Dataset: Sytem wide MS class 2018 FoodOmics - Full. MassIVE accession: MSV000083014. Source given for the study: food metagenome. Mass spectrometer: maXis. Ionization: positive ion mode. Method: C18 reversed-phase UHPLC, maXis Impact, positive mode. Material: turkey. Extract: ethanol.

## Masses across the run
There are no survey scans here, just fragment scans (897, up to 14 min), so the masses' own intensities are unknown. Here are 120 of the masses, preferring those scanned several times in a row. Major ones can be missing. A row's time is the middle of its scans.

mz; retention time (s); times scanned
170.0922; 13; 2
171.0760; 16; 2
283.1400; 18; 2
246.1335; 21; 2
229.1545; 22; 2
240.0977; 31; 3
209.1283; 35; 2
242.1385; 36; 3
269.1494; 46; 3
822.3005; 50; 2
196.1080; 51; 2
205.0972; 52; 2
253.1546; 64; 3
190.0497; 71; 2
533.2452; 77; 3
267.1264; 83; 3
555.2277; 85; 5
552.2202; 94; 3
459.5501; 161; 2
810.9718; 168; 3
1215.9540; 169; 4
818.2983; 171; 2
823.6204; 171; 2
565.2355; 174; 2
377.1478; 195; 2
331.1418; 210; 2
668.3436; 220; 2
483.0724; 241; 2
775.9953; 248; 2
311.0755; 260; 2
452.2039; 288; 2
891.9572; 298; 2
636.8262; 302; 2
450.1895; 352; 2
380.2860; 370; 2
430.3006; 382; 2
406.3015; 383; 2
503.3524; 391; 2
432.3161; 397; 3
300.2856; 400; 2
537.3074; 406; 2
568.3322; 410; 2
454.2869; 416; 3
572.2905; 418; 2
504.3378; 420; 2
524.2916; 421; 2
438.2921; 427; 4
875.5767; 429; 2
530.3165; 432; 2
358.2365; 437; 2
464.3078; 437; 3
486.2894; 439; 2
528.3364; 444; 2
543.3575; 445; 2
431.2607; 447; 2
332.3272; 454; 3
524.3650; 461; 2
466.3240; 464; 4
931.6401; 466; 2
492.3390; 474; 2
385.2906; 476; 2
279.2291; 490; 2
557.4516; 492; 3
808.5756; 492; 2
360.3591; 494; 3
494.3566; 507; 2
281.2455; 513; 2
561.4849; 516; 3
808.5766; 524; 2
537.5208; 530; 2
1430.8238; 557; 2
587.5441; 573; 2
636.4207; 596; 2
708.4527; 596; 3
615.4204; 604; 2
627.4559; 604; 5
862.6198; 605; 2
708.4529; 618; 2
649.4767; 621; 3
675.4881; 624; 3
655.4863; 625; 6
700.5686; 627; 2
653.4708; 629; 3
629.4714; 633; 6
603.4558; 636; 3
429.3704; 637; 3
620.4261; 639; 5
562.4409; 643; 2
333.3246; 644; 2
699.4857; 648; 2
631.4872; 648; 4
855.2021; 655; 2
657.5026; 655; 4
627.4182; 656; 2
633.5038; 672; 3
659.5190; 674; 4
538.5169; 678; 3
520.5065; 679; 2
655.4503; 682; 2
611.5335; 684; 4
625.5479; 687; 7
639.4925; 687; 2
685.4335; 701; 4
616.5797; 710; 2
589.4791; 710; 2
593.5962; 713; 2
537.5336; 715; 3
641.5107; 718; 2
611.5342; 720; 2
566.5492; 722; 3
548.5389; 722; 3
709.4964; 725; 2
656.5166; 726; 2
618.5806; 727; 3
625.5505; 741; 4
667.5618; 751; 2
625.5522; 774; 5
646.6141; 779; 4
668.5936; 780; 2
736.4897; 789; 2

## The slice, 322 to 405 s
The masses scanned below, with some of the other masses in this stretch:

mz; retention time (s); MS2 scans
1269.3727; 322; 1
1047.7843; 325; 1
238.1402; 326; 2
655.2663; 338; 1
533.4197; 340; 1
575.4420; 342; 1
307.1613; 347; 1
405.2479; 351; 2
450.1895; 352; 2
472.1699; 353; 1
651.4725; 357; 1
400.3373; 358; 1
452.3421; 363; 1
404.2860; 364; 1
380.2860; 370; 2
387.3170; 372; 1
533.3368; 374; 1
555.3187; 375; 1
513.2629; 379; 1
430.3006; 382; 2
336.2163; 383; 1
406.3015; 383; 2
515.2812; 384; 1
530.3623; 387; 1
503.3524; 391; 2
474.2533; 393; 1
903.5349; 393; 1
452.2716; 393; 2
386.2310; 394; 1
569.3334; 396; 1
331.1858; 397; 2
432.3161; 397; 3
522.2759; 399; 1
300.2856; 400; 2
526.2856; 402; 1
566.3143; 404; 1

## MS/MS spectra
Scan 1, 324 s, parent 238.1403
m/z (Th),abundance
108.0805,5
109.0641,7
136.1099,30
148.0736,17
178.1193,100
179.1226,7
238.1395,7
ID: Likely formula C13H19NO3 ([M+H]+, ion C13H20NO3+).
Assigned peaks:
  108.0805 C7H10N+ (C6H10O3 lost)
  109.0641 C7H9O+ (C6H11NO2 lost)
  136.1099 C9H14N+ (C4H6O3 lost)
  148.0736 C9H10NO+ (C4H10O2 lost)
  178.1193 C11H16NO+ (C2H4O2 lost)
  238.1395 C13H20NO3+ precursor

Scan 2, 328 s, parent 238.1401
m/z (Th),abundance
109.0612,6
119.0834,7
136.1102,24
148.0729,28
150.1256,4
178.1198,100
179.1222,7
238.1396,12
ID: Likely formula C13H19NO3 ([M+H]+, ion C13H20NO3+). A better scan would help confirm this.
Assigned peaks:
  119.0834 C9H11+ (C4H9NO3 lost)
  136.1102 C9H14N+ (C4H6O3 lost)
  148.0729 C9H10NO+ (C4H10O2 lost)
  150.1256 C10H16N+ (C3H4O3 lost)
  178.1198 C11H16NO+ (C2H4O2 lost)
  238.1396 C13H20NO3+ precursor

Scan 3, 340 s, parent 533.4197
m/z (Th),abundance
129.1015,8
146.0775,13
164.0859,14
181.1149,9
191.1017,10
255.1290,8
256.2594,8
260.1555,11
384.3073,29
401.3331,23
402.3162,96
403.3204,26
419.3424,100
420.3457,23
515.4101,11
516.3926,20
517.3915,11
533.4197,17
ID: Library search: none. Formula: undetermined. Neutral losses: NH3 to 516.3926, H2O to 515.4101.

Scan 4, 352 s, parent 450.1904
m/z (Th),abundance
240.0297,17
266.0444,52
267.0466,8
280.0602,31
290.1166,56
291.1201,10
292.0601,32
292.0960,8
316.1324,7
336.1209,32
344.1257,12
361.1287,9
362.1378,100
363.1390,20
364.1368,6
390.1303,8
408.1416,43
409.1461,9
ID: Ion formula probably C23H32NO6S+.
Assigned peaks:
  240.0297 C10H10NO4S+
  266.0444 C12H12NO4S+ (C11H20O2 lost)
  280.0602 C13H14NO4S+ (C10H18O2 lost)
  290.1166 C16H20NO2S+ (C7H12O4 lost)
  292.0601 C14H14NO4S+ (C9H18O2 lost)
  292.0960 C15H18NO3S+ (C8H14O3 lost)
  362.1378 C19H24NO4S+ (C4H8O2 lost)
  364.1368 C22H22NO2S+
  390.1303 C20H24NO5S+ (C3H8O lost)
  408.1416 C20H26NO6S+ (C3H6 lost)

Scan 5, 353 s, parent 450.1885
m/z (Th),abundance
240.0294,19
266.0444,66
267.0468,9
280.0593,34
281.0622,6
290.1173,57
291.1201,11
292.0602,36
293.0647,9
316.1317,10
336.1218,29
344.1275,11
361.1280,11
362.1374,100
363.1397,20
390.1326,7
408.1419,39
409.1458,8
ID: Ion formula probably C23H32NO6S+.
Assigned peaks:
  266.0444 C12H12NO4S+ (C11H20O2 lost)
  280.0593 C13H14NO4S+ (C10H18O2 lost)
  290.1173 C16H20NO2S+ (C7H12O4 lost)
  292.0602 C14H14NO4S+ (C9H18O2 lost)
  344.1275 C19H22NO3S+ (C4H10O3 lost)
  362.1374 C19H24NO4S+ (C4H8O2 lost)
  390.1326 C20H24NO5S+ (C3H8O lost)
  408.1419 C20H26NO6S+ (C3H6 lost)

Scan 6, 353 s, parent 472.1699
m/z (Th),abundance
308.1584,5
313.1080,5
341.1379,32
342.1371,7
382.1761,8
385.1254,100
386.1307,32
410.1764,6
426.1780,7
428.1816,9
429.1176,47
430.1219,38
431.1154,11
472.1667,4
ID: Ion formula probably C23H31NNaO6S+. Another ion of the same compound would help confirm this.
Assigned peaks:
  308.1584 C18H23NNaO2+ (C5H8O4S lost)
  382.1761 C21H29NNaO2S+ (C2H2O4 lost)
  410.1764 C22H29NNaO3S+ (CH2O3 lost)
  428.1816 C22H31NNaO4S+ (CO2 lost)
  430.1219 C20H25NNaO6S+ (C3H6 lost)
  472.1667 C23H31NNaO6S+ precursor

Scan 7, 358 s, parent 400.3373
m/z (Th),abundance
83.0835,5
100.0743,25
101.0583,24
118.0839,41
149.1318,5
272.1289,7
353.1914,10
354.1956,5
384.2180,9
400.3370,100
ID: Ion formula probably C23H46NO4+.
Assigned peaks:
  83.0835 C6H11+
  100.0743 C5H10NO+
  101.0583 C5H9O2+
  118.0839 C5H12NO2+
  149.1318 C11H17+
  400.3370 C23H46NO4+ precursor

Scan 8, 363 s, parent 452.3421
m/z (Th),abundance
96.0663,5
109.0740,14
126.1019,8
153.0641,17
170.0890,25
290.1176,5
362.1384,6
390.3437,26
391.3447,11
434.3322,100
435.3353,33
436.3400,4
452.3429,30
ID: Likely formula C25H45N3O4 ([M+H]+, ion C25H46N3O4+). Class: Carboxylic acids and derivatives.
Structure candidates for C25H45N3O4 [M+H]+, most likely first:
  CCCCCCC(O)CCCCCCCCCCC(=O)NC(Cc1cncn1C)C(=O)O (in silico), p=0.15
  CCCCCCCCCCCCCCCC(O)CC(=O)NC(Cc1cncn1C)C(=O)O (in silico), p=0.09
  other, p=0.76
Assigned peaks:
  109.0740 C6H9N2+
  126.1019 C6H12N3+
  153.0641 C7H9N2O2+
  390.3437 C24H44N3O+ (CH2O3 lost)
  434.3322 C25H44N3O3+ (H2O lost)
  452.3429 C25H46N3O4+ precursor

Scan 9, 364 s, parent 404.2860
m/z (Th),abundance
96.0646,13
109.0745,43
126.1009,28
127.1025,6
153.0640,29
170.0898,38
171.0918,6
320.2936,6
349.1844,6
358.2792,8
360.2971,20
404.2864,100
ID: Ion formula probably C23H38N3O3+.
Assigned peaks:
  109.0745 C6H9N2+
  126.1009 C6H12N3+
  153.0640 C7H9N2O2+
  170.0898 C7H12N3O2+
  320.2936 C21H38NO+ (C2N2O2 lost)
  358.2792 C22H36N3O+ (CH2O2 lost)
  360.2971 C22H38N3O+ (CO2 lost)
  404.2864 C23H38N3O3+ precursor

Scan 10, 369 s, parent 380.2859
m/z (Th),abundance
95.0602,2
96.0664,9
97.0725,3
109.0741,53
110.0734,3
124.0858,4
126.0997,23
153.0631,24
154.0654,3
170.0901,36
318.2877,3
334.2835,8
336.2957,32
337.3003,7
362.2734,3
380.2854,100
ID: Likely formula C21H37N3O3 ([M+H]+, ion C21H38N3O3+). Class: Carboxylic acids and derivatives.
Structure candidates for C21H37N3O3 [M+H]+, most likely first:
  CCCCCCCCCCCCCC(=O)NC(Cc1cncn1C)C(=O)O (in silico), p=0.22
  other, p=0.78
Assigned peaks:
  95.0602 C5H7N2+
  109.0741 C6H9N2+
  124.0858 C6H10N3+
  153.0631 C7H9N2O2+
  170.0901 C7H12N3O2+
  318.2877 C20H36N3+ (CH2O3 lost)
  334.2835 C20H36N3O+ (CH2O2 lost)
  336.2957 C20H38N3O+ (CO2 lost)
  362.2734 C21H36N3O2+ (H2O lost)
  380.2854 C21H38N3O3+ precursor

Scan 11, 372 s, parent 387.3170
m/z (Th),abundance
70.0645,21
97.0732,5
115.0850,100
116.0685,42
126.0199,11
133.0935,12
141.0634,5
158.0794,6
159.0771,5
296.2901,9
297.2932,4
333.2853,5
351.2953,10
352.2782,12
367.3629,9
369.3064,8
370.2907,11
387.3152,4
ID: Tentatively 3-hydroxyhexadecanoyl ornithine, CCCCCCCCCCCCCC(O)CC(=O)NC(CCCN)C(=O)O or a related isomer (C21H42N2O4, [M+H]+). Class: Carboxylic acids and derivatives.
Assigned peaks:
  70.0645 C4H8N+
  115.0850 C5H11N2O+
  116.0685 C5H10NO2+
  141.0634 C6H9N2O2+
  158.0794 C7H12NO3+
  296.2901 C19H38NO+ (C2H5NO3 lost)
  333.2853 C21H37N2O+ (3 H2O lost)
  351.2953 C21H39N2O2+ (2 H2O lost)
  352.2782 C21H38NO3+ (H2O + NH3 lost)
  369.3064 C21H41N2O3+ (H2O lost)
  370.2907 C21H40NO4+ (NH3 lost)
  387.3152 C21H43N2O4+ precursor

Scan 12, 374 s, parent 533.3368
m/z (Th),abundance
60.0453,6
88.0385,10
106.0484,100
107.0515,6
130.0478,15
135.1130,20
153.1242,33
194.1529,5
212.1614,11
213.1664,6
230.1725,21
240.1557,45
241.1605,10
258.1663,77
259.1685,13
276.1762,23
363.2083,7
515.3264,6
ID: Likely formula C26H48N2O9 ([M+H]+, ion C26H49N2O9+). Class: Peptidomimetics.
Structure candidates for C26H48N2O9 [M+H]+, most likely first:
  CCCCCCCC(O)CC(=O)NC(CO)C(=O)OC(CCCCCCC)CC(=O)NC(CO)C(=O)O (in silico), p=0.12
  CC(C)CCCCC(O)CC(=O)NC(CO)C(=O)OC(CCCCC(C)C)CC(=O)NC(CO)C(=O)O (in silico), p=0.05
  other, p=0.83
Assigned peaks:
  60.0453 C2H6NO+
  88.0385 C3H6NO2+
  106.0484 C3H8NO3+
  130.0478 C5H8NO3+
  135.1130 C5H15N2O2+
  194.1529 C12H20NO+
  212.1614 C12H22NO2+
  230.1725 C12H24NO3+
  240.1557 C13H22NO3+
  258.1663 C13H24NO4+
  276.1762 C13H26NO5+
  363.2083 C16H31N2O7+ (C10H18O2 lost)
  515.3264 C26H47N2O8+ (H2O lost)

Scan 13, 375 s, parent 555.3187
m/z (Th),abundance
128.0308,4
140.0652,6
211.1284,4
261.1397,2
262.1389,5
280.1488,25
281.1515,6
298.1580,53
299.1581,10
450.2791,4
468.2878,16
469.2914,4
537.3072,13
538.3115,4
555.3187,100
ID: Comes out with scan 12, and together they fit one molecule, C26H48N2O9, as [M+H]+ there and [M+Na]+ here. That would make the ion C26H48N2NaO9+.
Assigned peaks:
  128.0308 C3H7NNaO3+
  280.1488 C13H23NNaO4+
  537.3072 C26H46N2NaO8+ (H2O lost)
  555.3187 C26H48N2NaO9+ precursor

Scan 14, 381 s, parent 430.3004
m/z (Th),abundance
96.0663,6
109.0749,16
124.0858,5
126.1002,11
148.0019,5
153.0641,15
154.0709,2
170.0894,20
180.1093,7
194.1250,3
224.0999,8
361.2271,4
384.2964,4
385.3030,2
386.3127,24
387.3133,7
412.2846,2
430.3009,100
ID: Likely formula C25H39N3O3 ([M+H]+, ion C25H40N3O3+). Class: Carboxylic acids and derivatives.
Assigned peaks:
  109.0749 C6H9N2+
  124.0858 C6H10N3+
  126.1002 C6H12N3+
  153.0641 C7H9N2O2+
  170.0894 C7H12N3O2+
  224.0999 C10H14N3O3+
  384.2964 C24H38N3O+ (CH2O2 lost)
  386.3127 C24H40N3O+ (CO2 lost)
  430.3009 C25H40N3O3+ precursor

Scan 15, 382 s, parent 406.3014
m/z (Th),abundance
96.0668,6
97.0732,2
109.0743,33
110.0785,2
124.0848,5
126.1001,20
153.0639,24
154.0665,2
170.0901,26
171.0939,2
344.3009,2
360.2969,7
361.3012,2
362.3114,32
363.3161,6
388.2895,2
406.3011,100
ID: Likely formula C23H39N3O3 ([M+H]+, ion C23H40N3O3+). Class: Carboxylic acids and derivatives.
Assigned peaks:
  109.0743 C6H9N2+
  124.0848 C6H10N3+
  126.1001 C6H12N3+
  153.0639 C7H9N2O2+
  170.0901 C7H12N3O2+
  344.3009 C22H38N3+ (CH2O3 lost)
  360.2969 C22H38N3O+ (CH2O2 lost)
  362.3114 C22H40N3O+ (CO2 lost)
  388.2895 C23H38N3O2+ (H2O lost)
  406.3011 C23H40N3O3+ precursor

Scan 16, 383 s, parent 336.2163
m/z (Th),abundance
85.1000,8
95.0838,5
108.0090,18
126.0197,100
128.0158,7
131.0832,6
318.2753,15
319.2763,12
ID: Composition C16H34NO4S+; not identified further. Class: Fatty Acyls.
Structure candidates for C16H33NO4S [M+H]+, most likely first:
  N-tetradecanoyl-taurine, CCCCCCCCCCCCCC(=O)NCCS(=O)(=O)O, p=0.12
  other, p=0.88
Assigned peaks:
  85.1000 C6H13+
  95.0838 C7H11+
  108.0090 C2H6NO2S+
  126.0197 C2H8NO3S+
  128.0158 C5H6NOS+
  131.0832 C10H11+

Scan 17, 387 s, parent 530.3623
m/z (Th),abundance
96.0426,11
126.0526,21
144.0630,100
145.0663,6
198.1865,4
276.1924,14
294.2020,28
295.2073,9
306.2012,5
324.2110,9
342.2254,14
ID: Ion formula probably C28H52NO8+.
Assigned peaks:
  96.0426 C5H6NO+
  126.0526 C6H8NO2+
  144.0630 C6H10NO3+
  276.1924 C17H26NO2+
  294.2020 C17H28NO3+
  342.2254 C18H32NO5+ (C10H20O3 lost)

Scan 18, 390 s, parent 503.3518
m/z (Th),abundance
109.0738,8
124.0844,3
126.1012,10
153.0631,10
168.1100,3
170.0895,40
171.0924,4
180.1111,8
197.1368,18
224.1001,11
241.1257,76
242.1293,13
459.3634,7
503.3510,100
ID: Likely formula C28H46N4O4 ([M+H]+, ion C28H47N4O4+). A better scan would help confirm this.
Structure candidates for C28H46N4O4 [M+H]+, most likely first:
  CCCCCC=CCC=CCCCCCCCC(=O)NCCC(=O)NC(Cc1cncn1C)C(=O)O (in silico), p=0.18
  other, p=0.82
Assigned peaks:
  109.0738 C6H9N2+
  124.0844 C6H10N3+
  126.1012 C6H12N3+
  153.0631 C7H9N2O2+
  168.1100 C8H14N3O+
  170.0895 C7H12N3O2+
  180.1111 C9H14N3O+
  197.1368 C9H17N4O+
  224.1001 C10H14N3O3+
  241.1257 C10H17N4O3+
  459.3634 C27H47N4O2+ (CO2 lost)
  503.3510 C28H47N4O4+ precursor

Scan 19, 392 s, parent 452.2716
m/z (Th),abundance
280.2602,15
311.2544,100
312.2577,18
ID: Fragments are those of a lysophosphatidylethanolamine. Mass fits LPE 16:1, C21H42NO7P, as [M+H]+. The chain is known only by its carbons and double bonds.
Assigned peaks:
  280.2602 C18H34NO+ (C3H9O6P lost)
  311.2544 C19H35O3+ (C2H8NO4P lost)

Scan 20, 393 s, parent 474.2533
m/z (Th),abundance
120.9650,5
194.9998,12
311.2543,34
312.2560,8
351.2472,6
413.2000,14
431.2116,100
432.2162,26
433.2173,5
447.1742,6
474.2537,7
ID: Appears at about the same time as scan 19, and the two masses fit one molecule, C21H42NO7P, as [M+H]+ there and [M+Na]+ here. Tentatively the lipid LPE 16:1 (C21H42NO7P, [M+Na]+).
Assigned peaks:
  194.9998 C3H9NaO6P+
  351.2472 C19H36NaO4+ (C2H6NO3P lost)
  413.2000 C19H35NaO6P+ (C2H7NO lost)
  431.2116 C19H37NaO7P+ (C2H5N lost)
  474.2537 C21H42NNaO7P+ precursor

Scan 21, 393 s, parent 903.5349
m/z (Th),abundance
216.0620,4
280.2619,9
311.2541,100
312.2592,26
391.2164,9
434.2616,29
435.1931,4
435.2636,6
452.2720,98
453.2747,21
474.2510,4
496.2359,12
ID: Elutes with scan 19, and the two masses fit one molecule, C21H42NO7P, as [M+H]+ there and [2M+H]+ here. So this ion is probably C42H85N2O14P2+.
Assigned peaks:
  280.2619 C18H34NO+
  311.2541 C19H35O3+

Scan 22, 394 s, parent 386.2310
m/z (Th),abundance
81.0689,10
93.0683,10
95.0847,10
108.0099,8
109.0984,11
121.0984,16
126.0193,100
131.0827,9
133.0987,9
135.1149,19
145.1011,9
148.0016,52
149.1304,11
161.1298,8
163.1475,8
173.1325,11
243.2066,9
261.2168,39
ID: Tentatively the lipid FA 18:3 amide of taurine (C20H35NO4S, [M+H]+).
Assigned peaks:
  81.0689 C6H9+
  93.0683 C7H9+
  95.0847 C7H11+
  108.0099 C2H6NO2S+
  126.0193 C2H8NO3S+
  133.0987 C10H13+
  135.1149 C10H15+
  145.1011 C11H13+
  149.1304 C11H17+
  161.1298 C12H17+
  163.1475 C12H19+
  173.1325 C13H17+
  243.2066 C18H27+
  261.2168 C18H29O+ (C2H7NO3S lost)

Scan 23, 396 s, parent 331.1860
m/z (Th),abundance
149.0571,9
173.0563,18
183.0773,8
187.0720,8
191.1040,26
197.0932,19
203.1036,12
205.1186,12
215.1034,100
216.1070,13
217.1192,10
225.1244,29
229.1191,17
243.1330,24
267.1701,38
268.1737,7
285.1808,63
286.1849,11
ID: Tentatively Carnosol, CC(C)c1cc2c(c(O)c1O)C13CCCC(C)(C)C1CC2OC3=O or a related isomer (C20H26O4, [M+H]+).
Structure candidates for C20H26O4 [M+H]+, most likely first:
  Carnosol, CC(C)c1cc2c(c(O)c1O)C13CCCC(C)(C)C1CC2OC3=O, p=0.33
  CC(C)c1cc(O)c2c(c1O)C1CC3C(C)(C)CCCC23C(=O)O1, p=0.14
  CC(C)c1c(O)cc2c(c1O)C1CC3C(C)(C)CCCC23C(=O)O1, p=0.05
  CC(C)c1cc2c(c(O)c1O)C1C3CCC(C)(C)C1CC2OC3=O, p=0.03
  other, p=0.45
Assigned peaks:
  149.0571 C9H9O2+ (C11H18O2 lost)
  183.0773 C13H11O+ (C7H16O3 lost)
  187.0720 C12H11O2+ (C8H16O2 lost)
  191.1040 C12H15O2+ (C8H12O2 lost)
  197.0932 C14H13O+ (C6H14O3 lost)
  203.1036 C13H15O2+ (C7H12O2 lost)
  205.1186 C13H17O2+ (C7H10O2 lost)
  215.1034 C14H15O2+ (C6H12O2 lost)
  217.1192 C14H17O2+ (C6H10O2 lost)
  225.1244 C16H17O+ (C4H10O3 lost)
  229.1191 C15H17O2+ (C5H10O2 lost)
  267.1701 C19H23O+ (CH2O2 + H2O lost)
  285.1808 C19H25O2+ (CH2O2 lost)

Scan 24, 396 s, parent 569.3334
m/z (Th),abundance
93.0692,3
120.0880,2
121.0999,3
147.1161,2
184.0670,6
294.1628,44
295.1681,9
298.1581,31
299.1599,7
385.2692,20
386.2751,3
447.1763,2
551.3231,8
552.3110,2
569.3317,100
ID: Likely formula C27H50N2O9 ([M+Na]+, ion C27H50N2NaO9+).
Assigned peaks:
  93.0692 C7H9+
  121.0999 C9H13+
  147.1161 C11H15+
  294.1628 C14H25NNaO4+
  551.3231 C27H48N2NaO8+ (H2O lost)
  552.3110 C27H47NNaO9+ (NH3 lost)
  569.3317 C27H50N2NaO9+ precursor

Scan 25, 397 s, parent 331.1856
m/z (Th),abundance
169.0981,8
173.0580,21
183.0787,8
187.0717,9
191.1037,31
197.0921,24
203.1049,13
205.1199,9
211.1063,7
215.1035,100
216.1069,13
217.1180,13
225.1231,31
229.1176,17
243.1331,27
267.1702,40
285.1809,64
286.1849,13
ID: Tentatively Carnosol, CC(C)c1cc2c(c(O)c1O)C13CCCC(C)(C)C1CC2OC3=O or a related isomer (C20H26O4, [M+H]+). A better scan would help confirm this.
Structure candidates for C20H26O4 [M+H]+, most likely first:
  Carnosol, CC(C)c1cc2c(c(O)c1O)C13CCCC(C)(C)C1CC2OC3=O, p=0.30
  CC(C)c1cc(O)c2c(c1O)C1CC3C(C)(C)CCCC23C(=O)O1, p=0.12
  CC(C)c1c(O)cc2c(c1O)C1CC3C(C)(C)CCCC23C(=O)O1, p=0.04
  CC(C)c1cc2c(c(O)c1O)C1C3CCC(C)(C)C1CC2OC3=O, p=0.03
  other, p=0.51
Assigned peaks:
  169.0981 C13H13+ (C7H14O4 lost)
  173.0580 C11H9O2+ (C9H18O2 lost)
  183.0787 C13H11O+ (C7H16O3 lost)
  191.1037 C12H15O2+ (C8H12O2 lost)
  203.1049 C13H15O2+ (C7H12O2 lost)
  205.1199 C13H17O2+ (C7H10O2 lost)
  215.1035 C14H15O2+ (C6H12O2 lost)
  225.1231 C16H17O+ (C4H10O3 lost)
  267.1702 C19H23O+ (CH2O2 + H2O lost)
  285.1809 C19H25O2+ (CH2O2 lost)

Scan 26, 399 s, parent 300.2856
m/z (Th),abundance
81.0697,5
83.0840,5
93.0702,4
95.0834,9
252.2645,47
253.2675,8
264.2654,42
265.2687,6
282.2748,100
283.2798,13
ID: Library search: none. Formula candidates: C18H38NO2+, score 0.89. If right, neutral C18H37NO2, [M+H]+. Under C18H38NO2+: assigned product ions: 282.2748 C18H36NO+, 264.2654 C18H34N+, 252.2645 C17H34N+, 95.0834 C7H11+, 93.0702 C7H9+, 83.0840 C6H11+, 81.0697 C6H9+. Neutral losses: H2O to 282.2748, 2 H2O to 264.2654.

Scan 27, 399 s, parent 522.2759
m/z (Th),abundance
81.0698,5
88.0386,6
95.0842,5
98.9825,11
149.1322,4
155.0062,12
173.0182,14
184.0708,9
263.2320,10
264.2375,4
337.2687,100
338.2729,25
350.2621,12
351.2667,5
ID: Composition C24H45NO9P+; not identified further. Class: Glycerophospholipids.
Assigned peaks:
  81.0698 C6H9+
  88.0386 C3H6NO2+
  95.0842 C7H11+
  98.9825 H4O4P+
  149.1322 C11H17+
  173.0182 C3H10O6P+
  184.0708 C5H15NO4P+
  263.2320 C18H31O+
  337.2687 C21H37O3+ (C3H8NO6P lost)

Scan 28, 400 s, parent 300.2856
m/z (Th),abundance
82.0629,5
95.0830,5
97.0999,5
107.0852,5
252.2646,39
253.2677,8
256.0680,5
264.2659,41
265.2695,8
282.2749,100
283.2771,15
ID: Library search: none. Formula candidates: C18H38NO2+, score 0.88. If right, neutral C18H37NO2, [M+H]+. Under C18H38NO2+: assigned product ions: 282.2749 C18H36NO+, 264.2659 C18H34N+, 252.2646 C17H34N+, 107.0852 C8H11+, 97.0999 C7H13+, 82.0629 C5H8N+. Neutral losses: H2O to 282.2749, 2 H2O to 264.2659.

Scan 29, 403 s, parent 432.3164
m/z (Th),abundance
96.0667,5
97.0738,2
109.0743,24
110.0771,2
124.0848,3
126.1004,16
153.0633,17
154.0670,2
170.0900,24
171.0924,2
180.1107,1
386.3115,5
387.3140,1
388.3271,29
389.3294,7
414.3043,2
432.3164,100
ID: Likely formula C25H41N3O3 ([M+H]+, ion C25H42N3O3+). Class: Carboxylic acids and derivatives.
Assigned peaks:
  97.0738 C5H9N2+
  109.0743 C6H9N2+
  124.0848 C6H10N3+
  126.1004 C6H12N3+
  153.0633 C7H9N2O2+
  170.0900 C7H12N3O2+
  180.1107 C9H14N3O+
  386.3115 C24H40N3O+ (CH2O2 lost)
  388.3271 C24H42N3O+ (CO2 lost)
  414.3043 C25H40N3O2+ (H2O lost)
  432.3164 C25H42N3O3+ precursor

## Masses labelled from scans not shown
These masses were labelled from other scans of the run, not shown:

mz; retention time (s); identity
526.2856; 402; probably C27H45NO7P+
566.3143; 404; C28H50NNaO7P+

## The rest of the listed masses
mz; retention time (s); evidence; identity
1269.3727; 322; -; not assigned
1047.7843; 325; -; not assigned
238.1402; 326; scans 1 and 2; probably C13H19NO3 [M+H]+
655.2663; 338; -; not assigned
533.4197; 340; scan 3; not assigned
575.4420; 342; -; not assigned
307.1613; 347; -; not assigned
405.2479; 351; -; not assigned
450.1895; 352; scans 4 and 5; tentatively C23H32NO6S+
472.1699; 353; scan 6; tentatively C23H31NNaO6S+
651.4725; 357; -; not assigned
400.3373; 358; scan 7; tentatively C23H46NO4+
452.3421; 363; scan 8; probably C25H45N3O4 [M+H]+
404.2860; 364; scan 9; tentatively C23H38N3O3+
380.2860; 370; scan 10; probably C21H37N3O3 [M+H]+
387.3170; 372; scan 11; tentatively 3-hydroxyhexadecanoyl ornithine or an isomer, C21H42N2O4 [M+H]+
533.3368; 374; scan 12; probably C26H48N2O9 [M+H]+
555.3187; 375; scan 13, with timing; probably [M+Na]+ of the molecule that gives 533.3368 (C26H48N2O9)
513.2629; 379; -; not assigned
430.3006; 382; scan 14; probably C25H39N3O3 [M+H]+
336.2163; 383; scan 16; C16H34NO4S+
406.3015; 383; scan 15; probably C23H39N3O3 [M+H]+
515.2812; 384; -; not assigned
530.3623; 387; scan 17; tentatively C28H52NO8+
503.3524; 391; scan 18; probably C28H46N4O4 [M+H]+
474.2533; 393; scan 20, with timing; probably [M+Na]+ of the molecule that gives 452.2716 (LPE 16:1)
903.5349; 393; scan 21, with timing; probably [2M+H]+ of the molecule that gives 452.2716 (LPE 16:1)
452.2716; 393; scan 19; LPE 16:1, C21H42NO7P [M+H]+
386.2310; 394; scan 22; tentatively FA 18:3 amide of taurine, C20H35NO4S [M+H]+
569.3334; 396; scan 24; probably C27H50N2O9 [M+Na]+
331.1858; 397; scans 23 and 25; tentatively Carnosol or an isomer, C20H26O4 [M+H]+
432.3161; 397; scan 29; probably C25H41N3O3 [M+H]+
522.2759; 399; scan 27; C24H45NO9P+
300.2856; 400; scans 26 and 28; not assigned

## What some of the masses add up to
- At 374 s, 2 masses probably come from one molecule, C26H48N2O9: 533.3368 [M+H]+ and 555.3187 [M+Na]+.
- At 393 s, 3 masses probably come from one molecule, LPE 16:1 (C21H42NO7P): 452.2716 [M+H]+, 474.2533 [M+Na]+ and 903.5349 [2M+H]+.